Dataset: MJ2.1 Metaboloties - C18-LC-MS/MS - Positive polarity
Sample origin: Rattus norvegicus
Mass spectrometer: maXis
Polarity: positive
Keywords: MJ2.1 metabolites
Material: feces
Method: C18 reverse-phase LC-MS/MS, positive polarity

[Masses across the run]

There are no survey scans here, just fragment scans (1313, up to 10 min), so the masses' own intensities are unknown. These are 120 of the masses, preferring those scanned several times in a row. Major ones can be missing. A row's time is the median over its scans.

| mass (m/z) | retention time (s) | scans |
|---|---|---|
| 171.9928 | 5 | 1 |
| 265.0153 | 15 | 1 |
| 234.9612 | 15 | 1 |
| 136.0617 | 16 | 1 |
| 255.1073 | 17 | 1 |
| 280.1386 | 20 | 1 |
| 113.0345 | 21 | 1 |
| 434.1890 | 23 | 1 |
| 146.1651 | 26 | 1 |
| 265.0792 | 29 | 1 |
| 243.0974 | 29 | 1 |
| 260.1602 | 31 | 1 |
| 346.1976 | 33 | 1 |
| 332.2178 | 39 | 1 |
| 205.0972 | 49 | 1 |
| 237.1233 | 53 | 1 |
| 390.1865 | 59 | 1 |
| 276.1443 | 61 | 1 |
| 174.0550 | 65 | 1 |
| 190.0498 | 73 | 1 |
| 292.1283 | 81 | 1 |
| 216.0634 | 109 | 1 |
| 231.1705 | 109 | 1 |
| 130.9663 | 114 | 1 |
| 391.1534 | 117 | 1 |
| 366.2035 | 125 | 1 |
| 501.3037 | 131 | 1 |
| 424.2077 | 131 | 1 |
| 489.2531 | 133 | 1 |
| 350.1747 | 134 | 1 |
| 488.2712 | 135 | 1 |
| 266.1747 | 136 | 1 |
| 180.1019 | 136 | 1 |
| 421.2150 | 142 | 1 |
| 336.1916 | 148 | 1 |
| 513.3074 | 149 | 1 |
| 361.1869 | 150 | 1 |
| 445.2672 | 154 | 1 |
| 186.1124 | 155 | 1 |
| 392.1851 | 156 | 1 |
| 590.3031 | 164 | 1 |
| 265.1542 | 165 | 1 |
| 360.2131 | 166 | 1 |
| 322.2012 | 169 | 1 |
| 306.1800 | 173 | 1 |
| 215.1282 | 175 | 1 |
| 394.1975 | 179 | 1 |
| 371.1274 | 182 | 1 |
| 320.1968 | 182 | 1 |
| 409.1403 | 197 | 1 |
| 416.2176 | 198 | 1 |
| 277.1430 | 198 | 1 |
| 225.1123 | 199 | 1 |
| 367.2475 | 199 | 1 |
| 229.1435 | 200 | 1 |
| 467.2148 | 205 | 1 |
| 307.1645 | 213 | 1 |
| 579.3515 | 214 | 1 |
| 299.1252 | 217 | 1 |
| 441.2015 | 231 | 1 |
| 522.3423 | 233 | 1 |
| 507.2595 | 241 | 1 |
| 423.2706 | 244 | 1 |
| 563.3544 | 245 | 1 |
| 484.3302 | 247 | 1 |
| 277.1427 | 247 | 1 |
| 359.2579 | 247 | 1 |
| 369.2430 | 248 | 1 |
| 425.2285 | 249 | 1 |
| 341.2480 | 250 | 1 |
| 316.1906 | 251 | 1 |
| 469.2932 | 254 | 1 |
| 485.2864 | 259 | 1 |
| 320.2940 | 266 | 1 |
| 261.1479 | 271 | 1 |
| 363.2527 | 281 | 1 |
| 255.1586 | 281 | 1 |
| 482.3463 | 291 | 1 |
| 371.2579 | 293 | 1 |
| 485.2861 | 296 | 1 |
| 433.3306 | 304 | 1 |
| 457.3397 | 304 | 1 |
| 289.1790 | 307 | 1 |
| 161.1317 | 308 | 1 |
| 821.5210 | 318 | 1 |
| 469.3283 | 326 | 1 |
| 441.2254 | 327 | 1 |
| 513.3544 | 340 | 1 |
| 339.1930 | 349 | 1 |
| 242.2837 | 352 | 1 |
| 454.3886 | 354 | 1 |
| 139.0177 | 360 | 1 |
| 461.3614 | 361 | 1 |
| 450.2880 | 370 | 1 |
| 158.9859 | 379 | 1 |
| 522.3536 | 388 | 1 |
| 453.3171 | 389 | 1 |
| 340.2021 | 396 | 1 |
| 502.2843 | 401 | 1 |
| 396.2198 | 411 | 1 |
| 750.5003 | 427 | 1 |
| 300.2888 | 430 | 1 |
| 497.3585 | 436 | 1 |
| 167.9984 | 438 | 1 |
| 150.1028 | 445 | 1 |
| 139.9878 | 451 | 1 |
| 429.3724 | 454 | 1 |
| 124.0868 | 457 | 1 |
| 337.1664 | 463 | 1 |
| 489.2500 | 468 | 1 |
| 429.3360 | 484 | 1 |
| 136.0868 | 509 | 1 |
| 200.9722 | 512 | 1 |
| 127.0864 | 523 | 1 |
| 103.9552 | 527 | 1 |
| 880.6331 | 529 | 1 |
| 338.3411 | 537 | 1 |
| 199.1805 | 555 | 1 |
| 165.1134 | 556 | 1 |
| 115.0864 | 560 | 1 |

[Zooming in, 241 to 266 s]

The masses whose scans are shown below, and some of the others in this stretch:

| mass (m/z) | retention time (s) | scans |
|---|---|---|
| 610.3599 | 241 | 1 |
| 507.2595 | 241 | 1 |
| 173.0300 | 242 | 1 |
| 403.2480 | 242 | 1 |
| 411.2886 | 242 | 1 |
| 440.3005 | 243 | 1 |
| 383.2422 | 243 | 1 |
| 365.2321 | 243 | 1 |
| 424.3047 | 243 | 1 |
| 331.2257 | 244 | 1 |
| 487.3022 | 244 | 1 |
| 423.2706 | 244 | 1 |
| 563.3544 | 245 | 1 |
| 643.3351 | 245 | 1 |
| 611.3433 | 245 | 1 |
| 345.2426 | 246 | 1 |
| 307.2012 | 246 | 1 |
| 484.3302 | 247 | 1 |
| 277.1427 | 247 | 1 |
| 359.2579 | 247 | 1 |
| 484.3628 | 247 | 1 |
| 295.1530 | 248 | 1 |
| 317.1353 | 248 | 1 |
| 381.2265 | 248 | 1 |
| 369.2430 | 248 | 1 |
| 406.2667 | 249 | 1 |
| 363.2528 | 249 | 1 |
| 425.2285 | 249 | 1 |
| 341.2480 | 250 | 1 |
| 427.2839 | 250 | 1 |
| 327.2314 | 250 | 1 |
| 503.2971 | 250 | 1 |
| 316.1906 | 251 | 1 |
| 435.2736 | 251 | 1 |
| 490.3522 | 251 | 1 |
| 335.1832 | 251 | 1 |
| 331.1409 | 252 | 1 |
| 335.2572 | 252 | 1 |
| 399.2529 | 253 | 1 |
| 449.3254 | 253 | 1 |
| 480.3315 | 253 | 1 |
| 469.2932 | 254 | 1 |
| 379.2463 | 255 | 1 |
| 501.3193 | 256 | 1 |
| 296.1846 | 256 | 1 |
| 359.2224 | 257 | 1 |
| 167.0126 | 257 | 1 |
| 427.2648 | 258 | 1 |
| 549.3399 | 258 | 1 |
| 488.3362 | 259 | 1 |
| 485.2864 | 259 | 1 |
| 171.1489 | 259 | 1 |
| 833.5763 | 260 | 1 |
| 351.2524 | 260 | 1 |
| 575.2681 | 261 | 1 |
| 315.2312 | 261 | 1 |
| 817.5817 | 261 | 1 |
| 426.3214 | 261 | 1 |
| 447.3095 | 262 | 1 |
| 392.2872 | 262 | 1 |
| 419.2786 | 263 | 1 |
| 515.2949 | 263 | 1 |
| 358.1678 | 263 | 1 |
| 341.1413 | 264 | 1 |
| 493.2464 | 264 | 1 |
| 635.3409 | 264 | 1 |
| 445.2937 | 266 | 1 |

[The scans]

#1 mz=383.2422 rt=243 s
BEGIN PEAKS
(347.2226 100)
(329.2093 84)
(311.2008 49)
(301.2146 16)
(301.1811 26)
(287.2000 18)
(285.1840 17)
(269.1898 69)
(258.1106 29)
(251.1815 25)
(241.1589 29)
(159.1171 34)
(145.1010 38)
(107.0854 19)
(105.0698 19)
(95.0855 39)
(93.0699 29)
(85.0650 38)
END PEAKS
Likely formula C21H34O6 ([M+H]+, ion C21H35O6+). Estimated probability 0.95. Likely class: Steroids and steroid derivatives.
Peak assignments:
- 85.0650 C5H9O+
- 93.0699 C7H9+
- 95.0855 C7H11+
- 105.0698 C8H9+
- 107.0854 C8H11+
- 145.1010 C11H13+
- 159.1171 C12H15+
- 258.1106 C12H18O6+•
- 269.1898 C19H25O+
- 285.1840 C19H25O2+
- 287.2000 C19H27O2+
- 301.1811 C19H25O3+
- 311.2008 C21H27O2+
- 347.2226 C21H31O4+ (2 H2O lost)

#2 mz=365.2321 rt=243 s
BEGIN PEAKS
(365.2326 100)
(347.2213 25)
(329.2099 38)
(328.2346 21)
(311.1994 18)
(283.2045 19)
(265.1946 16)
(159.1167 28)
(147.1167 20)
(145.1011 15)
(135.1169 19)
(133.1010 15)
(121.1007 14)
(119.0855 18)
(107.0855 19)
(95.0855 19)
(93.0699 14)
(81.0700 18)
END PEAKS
Comes out with scan 1, and the two masses fit one molecule, C21H34O6, as [M+H]+ there and [M+H-H2O]+ here. The ion is then C21H33O5+.
Peak assignments:
- 81.0700 C6H9+
- 93.0699 C7H9+
- 95.0855 C7H11+
- 107.0855 C8H11+
- 119.0855 C9H11+
- 121.1007 C9H13+
- 133.1010 C10H13+
- 135.1169 C10H15+
- 145.1011 C11H13+
- 147.1167 C11H15+
- 159.1167 C12H15+
- 265.1946 C20H25+
- 283.2045 C20H27O+
- 311.1994 C21H27O2+ (3 H2O lost)
- 329.2099 C21H29O3+ (2 H2O lost)
- 347.2213 C21H31O4+ (H2O lost)
- 365.2326 C21H33O5+ precursor
Possible structures for C21H32O5 [M+H]+ (probability):
- Tetrahydrocortisone, CC12CCC(O)CC1CCC1C2C(=O)CC2(C)C1CCC2(O)C(=O)CO, p=28%
- CC12CC(=O)C3C(CCC4CC(O)CCC43C)C1CCC2C(O)C(=O)O, p=19%
- Tetrahydroaldosterone, CC12CCC(O)CC1CCC1C2C2CC3(C(O)O2)C(C(=O)CO)CCC13, p=14%
- CC12CC(=O)C3C(CCC4CCCC(O)C43C)C1CCC2C(=O)C(O)O, p=9%
- CC(=O)C1(O)C(O)CC2C3CCC4CC(O)CCC4(C)C3C(=O)CC21C, p=4%
- none of these, p=26%

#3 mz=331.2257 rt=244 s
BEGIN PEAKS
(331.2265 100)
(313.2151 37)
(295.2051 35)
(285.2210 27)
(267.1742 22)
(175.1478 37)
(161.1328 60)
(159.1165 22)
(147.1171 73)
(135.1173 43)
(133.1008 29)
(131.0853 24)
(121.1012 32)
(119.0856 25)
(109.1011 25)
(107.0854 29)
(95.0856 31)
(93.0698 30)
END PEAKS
Ion formula C21H31O3+; adduct and structure open. Estimated probability 0.99. Likely class: Steroids and steroid derivatives.
Peak assignments:
- 93.0698 C7H9+
- 95.0856 C7H11+
- 107.0854 C8H11+
- 109.1011 C8H13+
- 119.0856 C9H11+
- 121.1012 C9H13+
- 131.0853 C10H11+
- 133.1008 C10H13+ (C11H18O3 lost)
- 135.1173 C10H15+ (C11H16O3 lost)
- 147.1171 C11H15+ (C10H16O3 lost)
- 159.1165 C12H15+ (C9H16O3 lost)
- 161.1328 C12H17+ (C9H14O3 lost)
- 175.1478 C13H19+ (C8H12O3 lost)
- 267.1742 C19H23O+
- 285.2210 C20H29O+ (CH2O2 lost)
- 295.2051 C21H27O+ (2 H2O lost)
- 313.2151 C21H29O2+ (H2O lost)
- 331.2265 C21H31O3+ precursor

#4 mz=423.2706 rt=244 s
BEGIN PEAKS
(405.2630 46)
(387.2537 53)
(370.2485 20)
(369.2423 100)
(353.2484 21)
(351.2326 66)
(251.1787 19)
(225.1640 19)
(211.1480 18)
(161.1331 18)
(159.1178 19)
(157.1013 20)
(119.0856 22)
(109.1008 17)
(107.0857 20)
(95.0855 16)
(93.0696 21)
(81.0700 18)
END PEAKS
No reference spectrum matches. No formula scored well. Low-mass fragments fit 161.1331 C12H17+, 157.1013 C12H13+, 119.0856 C9H11+, 109.1008 C8H13+, 107.0857 C8H11+, 95.0855 C7H11+, 93.0696 C7H9+, 81.0700 C6H9+.

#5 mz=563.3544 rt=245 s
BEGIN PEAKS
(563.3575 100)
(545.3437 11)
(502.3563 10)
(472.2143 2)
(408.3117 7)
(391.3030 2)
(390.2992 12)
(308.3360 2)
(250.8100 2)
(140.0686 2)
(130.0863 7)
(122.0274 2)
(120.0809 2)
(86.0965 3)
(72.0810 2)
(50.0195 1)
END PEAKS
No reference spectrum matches. No formula scored well. Precursor loses H2O to 545.3437. Low-mass fragments fit 130.0863 C6H12NO2+, 120.0809 C8H10N+, 86.0965 C5H12N+, 72.0810 C4H10N+. Often a marker: 120.0809 (phenylalanine immonium), 86.0965 (leucine or isoleucine immonium); isomers are possible.

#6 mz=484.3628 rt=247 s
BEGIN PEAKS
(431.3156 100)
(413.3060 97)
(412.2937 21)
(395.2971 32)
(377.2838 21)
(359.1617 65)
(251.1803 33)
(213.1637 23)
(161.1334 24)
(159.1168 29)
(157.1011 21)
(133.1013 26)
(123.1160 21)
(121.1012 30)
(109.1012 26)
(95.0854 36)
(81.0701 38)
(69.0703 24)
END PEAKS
Likely formula C27H46O6 ([M+NH4]+, ion C27H50NO6+). Estimated probability 0.97. Likely class: Steroids and steroid derivatives.
Peak assignments:
- 69.0703 C5H9+
- 81.0701 C6H9+
- 95.0854 C7H11+
- 109.1012 C8H13+
- 121.1012 C9H13+
- 123.1160 C9H15+
- 133.1013 C10H13+
- 157.1011 C12H13+
- 159.1168 C12H15+
- 161.1334 C12H17+
- 213.1637 C16H21+
- 251.1803 C19H23+
- 413.3060 C27H41O3+
- 431.3156 C27H43O4+ (2 H2O + NH3 lost)
Possible structures for C27H46O6 [M+NH4]+ (probability):
- CC(CCCC(C)C1CCC2C3C(O)C(O)C4CC(O)CCC4(C)C3CC(O)C12C)C(=O)O, p=9%
- phrygiasterol, CC(CCC1CC1CO)C1C(O)C(O)C2C1(C)CCC1C3(C)CCC(O)CC3C(O)CC12O, p=4%
- CC(CO)CC=CC(C)C1C(O)C(O)C2C1(C)CCC1C3(C)CCC(O)CC3C(O)CC12O, p=3%
- none of these, p=84%

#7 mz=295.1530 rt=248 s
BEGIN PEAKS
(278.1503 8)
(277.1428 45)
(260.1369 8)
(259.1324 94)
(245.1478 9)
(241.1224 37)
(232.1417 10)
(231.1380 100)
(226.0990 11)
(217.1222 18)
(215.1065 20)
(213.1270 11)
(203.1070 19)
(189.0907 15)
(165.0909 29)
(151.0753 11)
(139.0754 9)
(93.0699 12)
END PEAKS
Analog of Scalesin (C=C1C(=O)OC2C1CCC(=C)C1CCC(O)(CO)C12); mass difference +30.0106, +CH2O. Ion C16H23O5+, neutral C16H22O5. The formula is firmer than the structure.
Peak assignments:
- 151.0753 C9H11O2+ (C7H12O3 lost)
- 189.0907 C12H13O2+ (C4H10O3 lost)
- 203.1070 C13H15O2+ (C3H8O3 lost)
- 213.1270 C15H17O+
- 215.1065 C14H15O2+
- 217.1222 C14H17O2+ (C2H6O3 lost)
- 231.1380 C15H19O2+ (CH2O2 + H2O lost)
- 241.1224 C16H17O2+ (3 H2O lost)
- 259.1324 C16H19O3+ (2 H2O lost)
- 277.1428 C16H21O4+ (H2O lost)

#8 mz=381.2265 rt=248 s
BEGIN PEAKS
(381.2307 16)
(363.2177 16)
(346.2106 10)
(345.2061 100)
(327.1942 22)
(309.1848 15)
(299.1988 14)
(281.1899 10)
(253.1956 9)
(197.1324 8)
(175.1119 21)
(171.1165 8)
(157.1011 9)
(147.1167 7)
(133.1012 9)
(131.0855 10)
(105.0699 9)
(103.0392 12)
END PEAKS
Ion formula probably C21H33O6+. Estimated probability 0.78. Likely class: Steroids and steroid derivatives.
Peak assignments:
- 103.0392 C4H7O3+
- 105.0699 C8H9+
- 131.0855 C10H11+
- 133.1012 C10H13+
- 147.1167 C11H15+
- 157.1011 C12H13+
- 171.1165 C13H15+
- 175.1119 C12H15O+
- 197.1324 C15H17+
- 253.1956 C19H25+
- 281.1899 C20H25O+
- 309.1848 C21H25O2+
- 327.1942 C21H27O3+ (3 H2O lost)
- 345.2061 C21H29O4+ (2 H2O lost)
- 363.2177 C21H31O5+ (H2O lost)
- 381.2307 C21H33O6+ precursor

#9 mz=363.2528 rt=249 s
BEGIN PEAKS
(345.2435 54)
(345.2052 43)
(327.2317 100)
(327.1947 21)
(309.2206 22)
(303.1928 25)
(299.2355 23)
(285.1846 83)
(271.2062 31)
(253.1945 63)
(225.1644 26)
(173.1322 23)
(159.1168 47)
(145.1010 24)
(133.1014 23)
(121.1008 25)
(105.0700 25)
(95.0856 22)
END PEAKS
Ion formula C22H35O4+; adduct and structure open. Estimated probability 1.00. Likely class: Steroids and steroid derivatives.
Peak assignments:
- 95.0856 C7H11+
- 105.0700 C8H9+
- 121.1008 C9H13+
- 133.1014 C10H13+
- 145.1010 C11H13+
- 159.1168 C12H15+
- 173.1322 C13H17+ (C9H18O4 lost)
- 253.1945 C19H25+
- 271.2062 C19H27O+ (C3H8O3 lost)
- 285.1846 C19H25O2+
- 309.2206 C22H29O+ (3 H2O lost)
- 327.2317 C22H31O2+ (2 H2O lost)
- 345.2435 C22H33O3+ (H2O lost)

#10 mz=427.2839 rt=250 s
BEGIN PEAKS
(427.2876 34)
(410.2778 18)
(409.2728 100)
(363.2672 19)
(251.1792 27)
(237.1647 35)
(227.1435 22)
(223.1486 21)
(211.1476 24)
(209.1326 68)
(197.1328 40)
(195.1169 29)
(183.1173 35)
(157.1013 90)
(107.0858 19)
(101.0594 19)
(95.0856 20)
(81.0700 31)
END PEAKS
Ion formula C27H39O4+; adduct and structure open. Estimated probability 0.96.
Peak assignments:
- 81.0700 C6H9+
- 95.0856 C7H11+
- 101.0594 C5H9O2+
- 107.0858 C8H11+
- 157.1013 C12H13+
- 183.1173 C14H15+
- 195.1169 C15H15+
- 197.1328 C15H17+
- 209.1326 C16H17+
- 211.1476 C16H19+
- 223.1486 C17H19+
- 227.1435 C16H19O+
- 237.1647 C18H21+ (C9H18O4 lost)
- 251.1792 C19H23+ (C8H16O4 lost)
- 363.2672 C26H35O+ (CH2O2 + H2O lost)
- 409.2728 C27H37O3+ (H2O lost)
- 427.2876 C27H39O4+ precursor

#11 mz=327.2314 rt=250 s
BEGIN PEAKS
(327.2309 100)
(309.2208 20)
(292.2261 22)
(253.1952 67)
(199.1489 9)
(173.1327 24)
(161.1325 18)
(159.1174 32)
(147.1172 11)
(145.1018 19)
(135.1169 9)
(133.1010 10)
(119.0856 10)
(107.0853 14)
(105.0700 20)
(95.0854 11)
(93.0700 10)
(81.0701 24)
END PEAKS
Ion formula C22H31O2+; adduct and structure open. Estimated probability 0.99.
Peak assignments:
- 81.0701 C6H9+
- 93.0700 C7H9+
- 95.0854 C7H11+
- 105.0700 C8H9+
- 107.0853 C8H11+
- 119.0856 C9H11+
- 133.1010 C10H13+ (C12H18O2 lost)
- 135.1169 C10H15+ (C12H16O2 lost)
- 145.1018 C11H13+ (C11H18O2 lost)
- 147.1172 C11H15+ (C11H16O2 lost)
- 159.1174 C12H15+ (C10H16O2 lost)
- 161.1325 C12H17+ (C10H14O2 lost)
- 173.1327 C13H17+ (C9H14O2 lost)
- 199.1489 C15H19+ (C7H12O2 lost)
- 253.1952 C19H25+ (C3H6O2 lost)
- 309.2208 C22H29O+ (H2O lost)
- 327.2309 C22H31O2+ precursor

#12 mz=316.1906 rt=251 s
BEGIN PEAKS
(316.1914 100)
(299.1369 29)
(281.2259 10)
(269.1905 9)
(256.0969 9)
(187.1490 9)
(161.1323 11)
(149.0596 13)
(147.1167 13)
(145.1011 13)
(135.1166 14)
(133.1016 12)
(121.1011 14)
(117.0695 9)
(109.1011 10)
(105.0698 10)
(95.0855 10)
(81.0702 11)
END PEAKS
Ion formula probably C19H26NO3+. Estimated probability 0.55.
Peak assignments:
- 81.0702 C6H9+
- 95.0855 C7H11+
- 105.0698 C8H9+
- 109.1011 C8H13+
- 117.0695 C9H9+ (C10H17NO3 lost)
- 121.1011 C9H13+ (C10H13NO3 lost)
- 133.1016 C10H13+ (C9H13NO3 lost)
- 135.1166 C10H15+ (C9H11NO3 lost)
- 145.1011 C11H13+ (C8H13NO3 lost)
- 147.1167 C11H15+ (C8H11NO3 lost)
- 149.0596 C9H9O2+ (C10H17NO lost)
- 161.1323 C12H17+ (C7H9NO3 lost)
- 187.1490 C14H19+ (C5H7NO3 lost)
- 316.1914 C19H26NO3+ precursor

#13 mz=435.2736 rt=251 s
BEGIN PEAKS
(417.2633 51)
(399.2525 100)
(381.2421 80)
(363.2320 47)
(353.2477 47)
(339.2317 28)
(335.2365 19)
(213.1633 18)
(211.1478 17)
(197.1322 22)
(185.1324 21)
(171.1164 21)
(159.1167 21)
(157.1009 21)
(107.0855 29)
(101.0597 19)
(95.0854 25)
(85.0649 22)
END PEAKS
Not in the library, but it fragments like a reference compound (CC(CCC(=O)O)C1CCC2C3C(=O)C(O)C4CC(O)CCC4(C)C3CCC12C) offset by +27.9949 = +CO. Formula C25H38O6, [M+H]+. Treat the relationship as a lead only.
Peak assignments:
- 95.0854 C7H11+
- 107.0855 C8H11+
- 157.1009 C12H13+
- 159.1167 C12H15+
- 171.1164 C13H15+
- 185.1324 C14H17+
- 197.1322 C15H17+
- 211.1478 C16H19+
- 335.2365 C24H31O+
- 339.2317 C23H31O2+
- 353.2477 C24H33O2+
- 363.2320 C25H31O2+
- 381.2421 C25H33O3+ (3 H2O lost)
- 399.2525 C25H35O4+ (2 H2O lost)
- 417.2633 C25H37O5+ (H2O lost)

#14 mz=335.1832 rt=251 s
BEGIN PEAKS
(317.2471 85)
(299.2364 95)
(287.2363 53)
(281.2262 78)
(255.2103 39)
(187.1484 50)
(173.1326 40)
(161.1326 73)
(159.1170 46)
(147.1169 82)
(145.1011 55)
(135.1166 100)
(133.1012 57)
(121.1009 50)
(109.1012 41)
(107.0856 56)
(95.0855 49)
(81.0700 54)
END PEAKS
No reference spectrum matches. No formula scored well. Low-mass fragments fit 173.1326 C13H17+, 161.1326 C12H17+, 159.1170 C12H15+, 147.1169 C11H15+, 145.1011 C11H13+, 135.1166 C10H15+, 133.1012 C10H13+, 121.1009 C9H13+, 109.1012 C8H13+, 107.0856 C8H11+, 95.0855 C7H11+, 81.0700 C6H9+.

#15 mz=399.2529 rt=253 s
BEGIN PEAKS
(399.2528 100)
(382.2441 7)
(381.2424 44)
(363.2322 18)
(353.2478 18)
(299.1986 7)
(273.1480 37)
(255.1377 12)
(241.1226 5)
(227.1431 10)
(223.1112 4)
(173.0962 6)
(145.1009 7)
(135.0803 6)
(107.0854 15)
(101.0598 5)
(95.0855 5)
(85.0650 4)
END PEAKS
Appears at about the same time as scan 13, and the two masses fit one molecule, C25H38O6, as [M+H]+ there and [M+H-2H2O]+ here. So this ion is probably C25H35O4+.
Peak assignments:
- 85.0650 C5H9O+
- 95.0855 C7H11+
- 101.0598 C5H9O2+
- 107.0854 C8H11+
- 135.0803 C9H11O+
- 145.1009 C11H13+
- 173.0962 C12H13O+
- 223.1112 C16H15O+ (C9H20O3 lost)
- 227.1431 C16H19O+ (C9H16O3 lost)
- 241.1226 C16H17O2+ (C9H18O2 lost)
- 255.1377 C17H19O2+ (C8H16O2 lost)
- 273.1480 C17H21O3+ (C8H14O lost)
- 353.2478 C24H33O2+ (CH2O2 lost)
- 363.2322 C25H31O2+ (2 H2O lost)
- 381.2424 C25H33O3+ (H2O lost)
- 399.2528 C25H35O4+ precursor

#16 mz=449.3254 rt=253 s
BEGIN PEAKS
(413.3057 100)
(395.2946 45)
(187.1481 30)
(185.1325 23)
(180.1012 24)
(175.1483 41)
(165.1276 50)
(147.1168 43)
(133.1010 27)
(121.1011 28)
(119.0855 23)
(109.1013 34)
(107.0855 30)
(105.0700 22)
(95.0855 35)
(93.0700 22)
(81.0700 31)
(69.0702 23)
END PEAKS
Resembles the [M+H-H2O]+ spectrum of cholic acid (CC(CCC(=O)O)C1CCC2C3C(O)CC4CC(O)CCC4(C)C3CC(O)C12C, m/z 391.2843); the precursor differs by +C3H6O. That gives C27H45O5+. The scaffold is a hypothesis.
Peak assignments:
- 69.0702 C5H9+
- 81.0700 C6H9+
- 93.0700 C7H9+
- 95.0855 C7H11+
- 105.0700 C8H9+
- 107.0855 C8H11+
- 109.1013 C8H13+
- 119.0855 C9H11+
- 121.1011 C9H13+
- 133.1010 C10H13+
- 147.1168 C11H15+
- 165.1276 C11H17O+
- 175.1483 C13H19+
- 185.1325 C14H17+
- 187.1481 C14H19+
- 395.2946 C27H39O2+ (3 H2O lost)
- 413.3057 C27H41O3+ (2 H2O lost)

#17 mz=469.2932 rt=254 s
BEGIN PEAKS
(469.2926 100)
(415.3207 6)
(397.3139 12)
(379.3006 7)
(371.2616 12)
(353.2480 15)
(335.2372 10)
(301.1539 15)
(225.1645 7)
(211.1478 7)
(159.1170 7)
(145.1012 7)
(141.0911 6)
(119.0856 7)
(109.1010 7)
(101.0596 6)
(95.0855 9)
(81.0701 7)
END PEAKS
Likely formula C27H42O5 ([M+Na]+, ion C27H42NaO5+). Estimated probability 0.92.
Peak assignments:
- 81.0701 C6H9+
- 95.0855 C7H11+
- 101.0596 C5H9O2+
- 109.1010 C8H13+
- 119.0856 C9H11+
- 141.0911 C8H13O2+
- 145.1012 C11H13+
- 159.1170 C12H15+
- 211.1478 C16H19+
- 225.1645 C17H21+
- 335.2372 C24H31O+
- 353.2480 C24H33O2+
- 469.2926 C27H42NaO5+ precursor

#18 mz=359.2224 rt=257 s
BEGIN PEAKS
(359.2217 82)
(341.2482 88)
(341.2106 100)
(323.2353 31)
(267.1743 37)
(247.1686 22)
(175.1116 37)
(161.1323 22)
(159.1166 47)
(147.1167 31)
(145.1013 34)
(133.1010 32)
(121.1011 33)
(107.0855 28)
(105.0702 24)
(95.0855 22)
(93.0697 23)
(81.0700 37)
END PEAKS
Likely formula C22H30O4 ([M+H]+, ion C22H31O4+). Estimated probability 0.72.
Peak assignments:
- 81.0700 C6H9+
- 93.0697 C7H9+
- 95.0855 C7H11+
- 105.0702 C8H9+
- 107.0855 C8H11+
- 121.1011 C9H13+
- 133.1010 C10H13+
- 145.1013 C11H13+
- 147.1167 C11H15+
- 159.1166 C12H15+
- 161.1323 C12H17+ (C10H14O4 lost)
- 175.1116 C12H15O+ (C10H16O3 lost)
- 247.1686 C16H23O2+ (C6H8O2 lost)
- 267.1743 C19H23O+ (C3H8O3 lost)
- 341.2106 C22H29O3+ (H2O lost)
- 359.2217 C22H31O4+ precursor
Possible structures for C22H30O4 [M+H]+ (probability):
- Canrenoic acid, CC12CCC(=O)C=C1C=CC1C2CCC2(C)C1CCC2(O)CCC(=O)O, p=10%
- 9alpha-hydroxy-3-oxo-23,24-bisnorchola-1,4-dien-22-oate, CC(C(=O)O)C1CCC2C3CCC4=CC(=O)C=CC4(C)C3(O)CCC12C, p=6%
- CC12CCC(=O)CC1C(=O)CC1C2CCC2(C)C1CCC21CCC(=O)O1, p=5%
- none of these, p=79%

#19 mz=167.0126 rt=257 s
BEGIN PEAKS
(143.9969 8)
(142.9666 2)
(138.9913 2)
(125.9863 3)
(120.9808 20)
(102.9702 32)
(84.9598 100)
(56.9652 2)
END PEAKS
Reads as inorganic or metal-containing ion. Estimated probability 0.80.

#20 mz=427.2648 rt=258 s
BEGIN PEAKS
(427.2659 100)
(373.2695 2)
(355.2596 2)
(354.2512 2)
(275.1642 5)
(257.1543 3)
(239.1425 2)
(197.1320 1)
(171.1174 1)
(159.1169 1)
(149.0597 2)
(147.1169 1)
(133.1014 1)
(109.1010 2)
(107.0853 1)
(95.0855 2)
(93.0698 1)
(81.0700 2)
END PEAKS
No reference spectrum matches. No formula scored well. Low-mass fragments fit 171.1174 C13H15+, 159.1169 C12H15+, 147.1169 C11H15+, 133.1014 C10H13+, 109.1010 C8H13+, 107.0853 C8H11+, 95.0855 C7H11+, 93.0698 C7H9+, 81.0700 C6H9+.

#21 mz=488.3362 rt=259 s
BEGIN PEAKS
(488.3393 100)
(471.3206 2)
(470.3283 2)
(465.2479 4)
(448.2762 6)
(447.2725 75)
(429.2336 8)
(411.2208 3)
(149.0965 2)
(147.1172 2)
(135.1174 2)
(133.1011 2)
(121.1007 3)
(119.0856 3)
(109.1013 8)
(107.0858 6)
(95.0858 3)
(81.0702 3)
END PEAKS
Ion formula C29H46NO5+; adduct and structure open. This ion alone may not settle the call.

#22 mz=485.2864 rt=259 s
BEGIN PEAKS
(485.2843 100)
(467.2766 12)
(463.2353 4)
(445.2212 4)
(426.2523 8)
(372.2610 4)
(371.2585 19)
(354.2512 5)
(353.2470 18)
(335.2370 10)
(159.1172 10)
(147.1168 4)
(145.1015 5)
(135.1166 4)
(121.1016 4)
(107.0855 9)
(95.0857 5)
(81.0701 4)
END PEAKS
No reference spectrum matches. No formula scored well. Precursor loses H2O to 467.2766. Low-mass fragments fit 159.1172 C12H15+, 147.1168 C11H15+, 145.1015 C11H13+, 135.1166 C10H15+, 121.1016 C9H13+, 107.0855 C8H11+, 95.0857 C7H11+, 81.0701 C6H9+.

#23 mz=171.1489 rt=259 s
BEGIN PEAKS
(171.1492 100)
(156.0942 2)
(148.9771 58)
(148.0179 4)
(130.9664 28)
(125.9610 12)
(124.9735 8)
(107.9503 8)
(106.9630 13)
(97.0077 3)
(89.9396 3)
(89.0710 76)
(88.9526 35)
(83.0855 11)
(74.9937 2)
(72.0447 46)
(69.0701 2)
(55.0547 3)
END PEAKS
Ion formula C9H19N2O+; adduct and structure open.

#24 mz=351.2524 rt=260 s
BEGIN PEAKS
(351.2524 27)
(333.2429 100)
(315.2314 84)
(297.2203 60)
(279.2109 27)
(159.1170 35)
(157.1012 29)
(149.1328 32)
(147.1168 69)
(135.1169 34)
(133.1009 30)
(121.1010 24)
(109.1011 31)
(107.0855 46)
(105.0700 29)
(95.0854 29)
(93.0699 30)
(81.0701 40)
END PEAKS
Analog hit: aphidicolin | CC1(CO)C(O)CCC2(C)C1CCC1CC3CC12CCC3(O)CO | [M+H-H2O]+ | delta +30.0106 | +CH2O. Ion formula C21H35O4+. The formula is firmer than the structure.
Peak assignments:
- 81.0701 C6H9+
- 93.0699 C7H9+
- 95.0854 C7H11+
- 105.0700 C8H9+
- 107.0855 C8H11+
- 109.1011 C8H13+
- 121.1010 C9H13+
- 133.1009 C10H13+
- 135.1169 C10H15+
- 147.1168 C11H15+
- 149.1328 C11H17+
- 157.1012 C12H13+
- 159.1170 C12H15+ (C9H20O4 lost)
- 297.2203 C21H29O+ (3 H2O lost)
- 315.2314 C21H31O2+ (2 H2O lost)
- 333.2429 C21H33O3+ (H2O lost)
- 351.2524 C21H35O4+ precursor

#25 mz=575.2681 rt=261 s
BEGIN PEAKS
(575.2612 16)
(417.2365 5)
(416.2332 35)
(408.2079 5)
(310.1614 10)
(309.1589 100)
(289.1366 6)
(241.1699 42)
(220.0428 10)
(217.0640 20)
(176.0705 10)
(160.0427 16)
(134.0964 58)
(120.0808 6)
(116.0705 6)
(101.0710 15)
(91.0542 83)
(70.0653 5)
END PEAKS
[M+H]+ of C32H38N4O4S, probably CC1(C)SC(C(NC(=O)Cc2ccccc2)C(=O)N(CCNCc2ccccc2)Cc2ccccc2)NC1C(=O)O. Estimated probability 0.75. Likely class: Carboxylic acids and derivatives.
Peak assignments:
- 70.0653 C4H8N+
- 91.0542 C7H7+ benzyl/tropylium
- 101.0710 C4H9N2O+
- 116.0705 C5H10NO2+
- 120.0808 C8H10N+ (*CNCc1ccccc1)
- 134.0964 C9H12N+ (*CCNCc1ccccc1)
- 160.0427 C6H10NO2S+ (*C1NC(C(=O)O)C(C)(C)S1)
- 176.0705 C10H10NO2+
- 220.0428 C11H10NO2S+
- 241.1699 C16H21N2+ (*N(CCNCc1ccccc1)Cc1ccccc1)
- 289.1366 C16H21N2OS+
- 408.2079 C27H26N3O+ (C5H13NO3S lost)
- 416.2332 C26H30N3O2+ (*C(NC(=O)Cc1ccccc1)C(=O)N(CCNCc1ccccc1)Cc1ccccc1)
Possible structures for C32H38N4O4S [M+H]+ (probability):
- CC1(C)SC(C(NC(=O)Cc2ccccc2)C(=O)N(CCNCc2ccccc2)Cc2ccccc2)NC1C(=O)O, p=75%
- none of these, p=25%

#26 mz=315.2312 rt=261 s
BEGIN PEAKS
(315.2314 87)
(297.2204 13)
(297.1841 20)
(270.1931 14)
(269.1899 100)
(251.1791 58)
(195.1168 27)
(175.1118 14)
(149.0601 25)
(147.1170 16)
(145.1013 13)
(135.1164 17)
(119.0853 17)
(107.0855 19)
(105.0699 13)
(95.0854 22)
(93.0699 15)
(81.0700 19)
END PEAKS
Ion formula C21H31O2+; adduct and structure open. Estimated probability 0.95.
Peak assignments:
- 81.0700 C6H9+
- 93.0699 C7H9+
- 95.0854 C7H11+
- 105.0699 C8H9+
- 107.0855 C8H11+
- 119.0853 C9H11+ (C12H20O2 lost)
- 135.1164 C10H15+ (C11H16O2 lost)
- 145.1013 C11H13+ (C10H18O2 lost)
- 147.1170 C11H15+ (C10H16O2 lost)
- 149.0601 C9H9O2+ (C12H22 lost)
- 175.1118 C12H15O+ (C9H16O lost)
- 251.1791 C19H23+
- 269.1899 C19H25O+ (C2H6O lost)
- 297.2204 C21H29O+ (H2O lost)
- 315.2314 C21H31O2+ precursor

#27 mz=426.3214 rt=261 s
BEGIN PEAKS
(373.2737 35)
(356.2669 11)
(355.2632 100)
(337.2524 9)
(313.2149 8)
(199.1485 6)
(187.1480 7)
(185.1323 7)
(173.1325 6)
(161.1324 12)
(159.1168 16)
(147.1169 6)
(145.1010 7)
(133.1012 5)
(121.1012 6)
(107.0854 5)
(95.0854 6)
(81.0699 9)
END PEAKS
[M+NH4]+ of C24H40O5, probably Muricholic acid, CC(CCC(=O)O)C1CCC2C3C(O)C(O)C4CC(O)CCC4(C)C3CCC12C. Estimated probability 0.72.
Peak assignments:
- 81.0699 C6H9+
- 95.0854 C7H11+
- 107.0854 C8H11+
- 121.1012 C9H13+
- 133.1012 C10H13+
- 145.1010 C11H13+
- 147.1169 C11H15+
- 159.1168 C12H15+
- 161.1324 C12H17+
- 173.1325 C13H17+
- 185.1323 C14H17+
- 187.1480 C14H19+
- 199.1485 C15H19+
- 313.2149 C21H29O2+
- 337.2524 C24H33O+
- 355.2632 C24H35O2+
- 373.2737 C24H37O3+ (2 H2O + NH3 lost)
Possible structures for C24H40O5 [M+NH4]+ (probability):
- Muricholic acid, CC(CCC(=O)O)C1CCC2C3C(O)C(O)C4CC(O)CCC4(C)C3CCC12C, p=72%
- CC(CCC(=O)O)C1CCC2C3C(O)CC4CC(O)CCC4(C)C3C(O)CC12C, p=5%
- none of these, p=23%

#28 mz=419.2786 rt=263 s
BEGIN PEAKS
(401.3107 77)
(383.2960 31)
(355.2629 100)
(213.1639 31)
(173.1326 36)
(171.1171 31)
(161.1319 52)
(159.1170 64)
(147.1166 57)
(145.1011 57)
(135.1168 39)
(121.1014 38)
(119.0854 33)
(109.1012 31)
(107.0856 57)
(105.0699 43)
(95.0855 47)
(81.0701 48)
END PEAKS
Likely formula C25H38O5 ([M+H]+, ion C25H39O5+). Estimated probability 0.70.
Peak assignments:
- 81.0701 C6H9+
- 95.0855 C7H11+
- 105.0699 C8H9+
- 107.0856 C8H11+
- 109.1012 C8H13+
- 119.0854 C9H11+
- 121.1014 C9H13+
- 135.1168 C10H15+
- 145.1011 C11H13+
- 147.1166 C11H15+
- 159.1170 C12H15+
- 161.1319 C12H17+
- 171.1171 C13H15+
- 173.1326 C13H17+
- 213.1639 C16H21+
- 355.2629 C24H35O2+ (CH2O2 + H2O lost)
Possible structures for C25H38O5 [M+H]+ (probability):
- CC(CCC(=O)O)C1CCC2C3CCC4CC(OC=O)CCC4(C)C3C(=O)CC12C, p=6%
- CC(CCC(=O)O)C1CCC2C3C(=O)CC4CC(OC=O)CCC4(C)C3CCC12C, p=6%
- CC(CCC(=O)O)C1CCC2C3CCC4CC(OC=O)CCC4(C)C3CC(=O)C12C, p=4%
- CC(CCC(=O)O)C1CCC2C3C(OC=O)CC4=CC(O)CCC4(C)C3CCC12C, p=3%
- none of these, p=81%

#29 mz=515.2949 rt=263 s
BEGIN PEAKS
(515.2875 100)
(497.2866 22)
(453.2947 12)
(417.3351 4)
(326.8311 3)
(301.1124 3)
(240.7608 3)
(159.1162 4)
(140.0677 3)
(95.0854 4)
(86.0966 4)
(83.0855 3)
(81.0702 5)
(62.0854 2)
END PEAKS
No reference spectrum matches. No formula scored well. Low-mass fragments fit 159.1162 C12H15+, 95.0854 C7H11+, 86.0966 C5H12N+, 83.0855 C6H11+, 81.0702 C6H9+. Often a marker: 86.0966 (leucine or isoleucine immonium); isomers are possible.

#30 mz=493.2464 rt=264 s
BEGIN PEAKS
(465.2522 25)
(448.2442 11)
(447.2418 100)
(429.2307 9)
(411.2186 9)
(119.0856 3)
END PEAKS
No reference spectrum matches. Tentative formulas, best first: C32H33N2O3+ 0.15. Precursor loses CO to 465.2522, CH2O2 to 447.2418.

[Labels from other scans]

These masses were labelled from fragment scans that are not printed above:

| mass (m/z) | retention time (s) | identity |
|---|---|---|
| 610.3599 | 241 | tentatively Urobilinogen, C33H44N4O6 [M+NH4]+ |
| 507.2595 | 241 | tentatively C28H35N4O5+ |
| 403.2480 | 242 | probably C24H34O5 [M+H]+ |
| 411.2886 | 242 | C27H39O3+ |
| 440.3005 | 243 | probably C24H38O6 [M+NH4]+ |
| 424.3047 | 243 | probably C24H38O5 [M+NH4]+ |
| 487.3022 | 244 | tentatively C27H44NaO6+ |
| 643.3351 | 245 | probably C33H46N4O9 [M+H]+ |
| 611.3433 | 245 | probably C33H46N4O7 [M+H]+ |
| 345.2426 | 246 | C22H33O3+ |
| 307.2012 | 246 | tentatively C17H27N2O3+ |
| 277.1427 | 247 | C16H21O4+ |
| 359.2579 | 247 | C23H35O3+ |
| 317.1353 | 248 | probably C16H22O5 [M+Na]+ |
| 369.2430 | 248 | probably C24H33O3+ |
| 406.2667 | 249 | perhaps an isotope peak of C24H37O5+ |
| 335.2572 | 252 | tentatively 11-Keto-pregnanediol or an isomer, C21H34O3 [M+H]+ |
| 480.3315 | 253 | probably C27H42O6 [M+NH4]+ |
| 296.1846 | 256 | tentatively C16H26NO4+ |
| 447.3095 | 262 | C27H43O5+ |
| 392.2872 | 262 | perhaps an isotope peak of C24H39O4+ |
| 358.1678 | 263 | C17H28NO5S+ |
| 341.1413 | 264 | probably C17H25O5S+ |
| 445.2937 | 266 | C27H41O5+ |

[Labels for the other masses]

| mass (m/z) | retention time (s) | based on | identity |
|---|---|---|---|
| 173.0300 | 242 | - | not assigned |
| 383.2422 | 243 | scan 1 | probably C21H34O6 [M+H]+ |
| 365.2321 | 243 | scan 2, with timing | probably [M+H-H2O]+ of the molecule that gives 383.2422 (C21H34O6) |
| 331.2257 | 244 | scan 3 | C21H31O3+ |
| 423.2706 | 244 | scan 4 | not assigned |
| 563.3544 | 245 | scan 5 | not assigned |
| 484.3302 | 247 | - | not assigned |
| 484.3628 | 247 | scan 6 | probably C27H46O6 [M+NH4]+ |
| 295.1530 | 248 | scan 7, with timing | probably [M+H]+ of the molecule that gives 317.1353 (C16H22O5) |
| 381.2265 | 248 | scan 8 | tentatively C21H33O6+ |
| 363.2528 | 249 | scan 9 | C22H35O4+ |
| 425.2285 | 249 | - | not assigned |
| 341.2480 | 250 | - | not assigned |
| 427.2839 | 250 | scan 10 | C27H39O4+ |
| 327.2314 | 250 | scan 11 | C22H31O2+ |
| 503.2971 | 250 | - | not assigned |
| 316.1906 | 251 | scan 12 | tentatively C19H26NO3+ |
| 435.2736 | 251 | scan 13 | probably C25H38O6 [M+H]+ |
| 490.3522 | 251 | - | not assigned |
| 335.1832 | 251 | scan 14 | not assigned |
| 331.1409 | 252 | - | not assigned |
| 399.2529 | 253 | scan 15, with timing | probably [M+H-2H2O]+ of the molecule that gives 435.2736 (C25H38O6) |
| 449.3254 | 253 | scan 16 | C27H45O5+ |
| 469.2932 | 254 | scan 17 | probably C27H42O5 [M+Na]+ |
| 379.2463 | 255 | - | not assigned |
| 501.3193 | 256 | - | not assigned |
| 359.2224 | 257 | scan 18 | probably C22H30O4 [M+H]+ |
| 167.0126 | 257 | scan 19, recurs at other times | probably an inorganic or metal-containing ion (perhaps background, or a peak's tail) |
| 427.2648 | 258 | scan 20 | not assigned |
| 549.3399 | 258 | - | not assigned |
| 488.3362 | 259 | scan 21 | probably C29H46NO5+ |
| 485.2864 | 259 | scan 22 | not assigned |
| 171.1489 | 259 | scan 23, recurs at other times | probably C9H19N2O+ (perhaps background, or a peak's tail) |
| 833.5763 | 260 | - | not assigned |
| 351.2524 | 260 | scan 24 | C21H35O4+ |
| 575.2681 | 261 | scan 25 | likely CC1(C)SC(C(NC(=O)Cc2ccccc2)C(=O)N(CCNCc2ccccc2)Cc2ccccc2)NC1C(=O)O, C32H38N4O4S [M+H]+ |
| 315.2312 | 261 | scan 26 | C21H31O2+ |
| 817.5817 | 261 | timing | probably [2M+H]+ of the molecule that gives 426.3214 (likely Muricholic acid) |
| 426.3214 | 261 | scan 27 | likely Muricholic acid, C24H40O5 [M+NH4]+ |
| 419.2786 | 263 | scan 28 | probably C25H38O5 [M+H]+ |
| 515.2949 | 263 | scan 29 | not assigned |
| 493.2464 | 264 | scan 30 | not assigned |
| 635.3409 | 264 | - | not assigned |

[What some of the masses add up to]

- At 243 s, 2 masses probably come from one molecule, C21H34O6: 383.2422 [M+H]+ and 365.2321 [M+H-H2O]+.
- At 248 s, 2 masses probably come from one molecule, C16H22O5: 317.1353 [M+Na]+ and 295.1530 [M+H]+.
- At 251 s, 2 masses probably come from one molecule, C25H38O6: 435.2736 [M+H]+ and 399.2529 [M+H-2H2O]+.
- At 261 s, 2 masses probably come from one molecule, likely Muricholic acid (C24H40O5): 426.3214 [M+NH4]+ and 817.5817 [2M+H]+.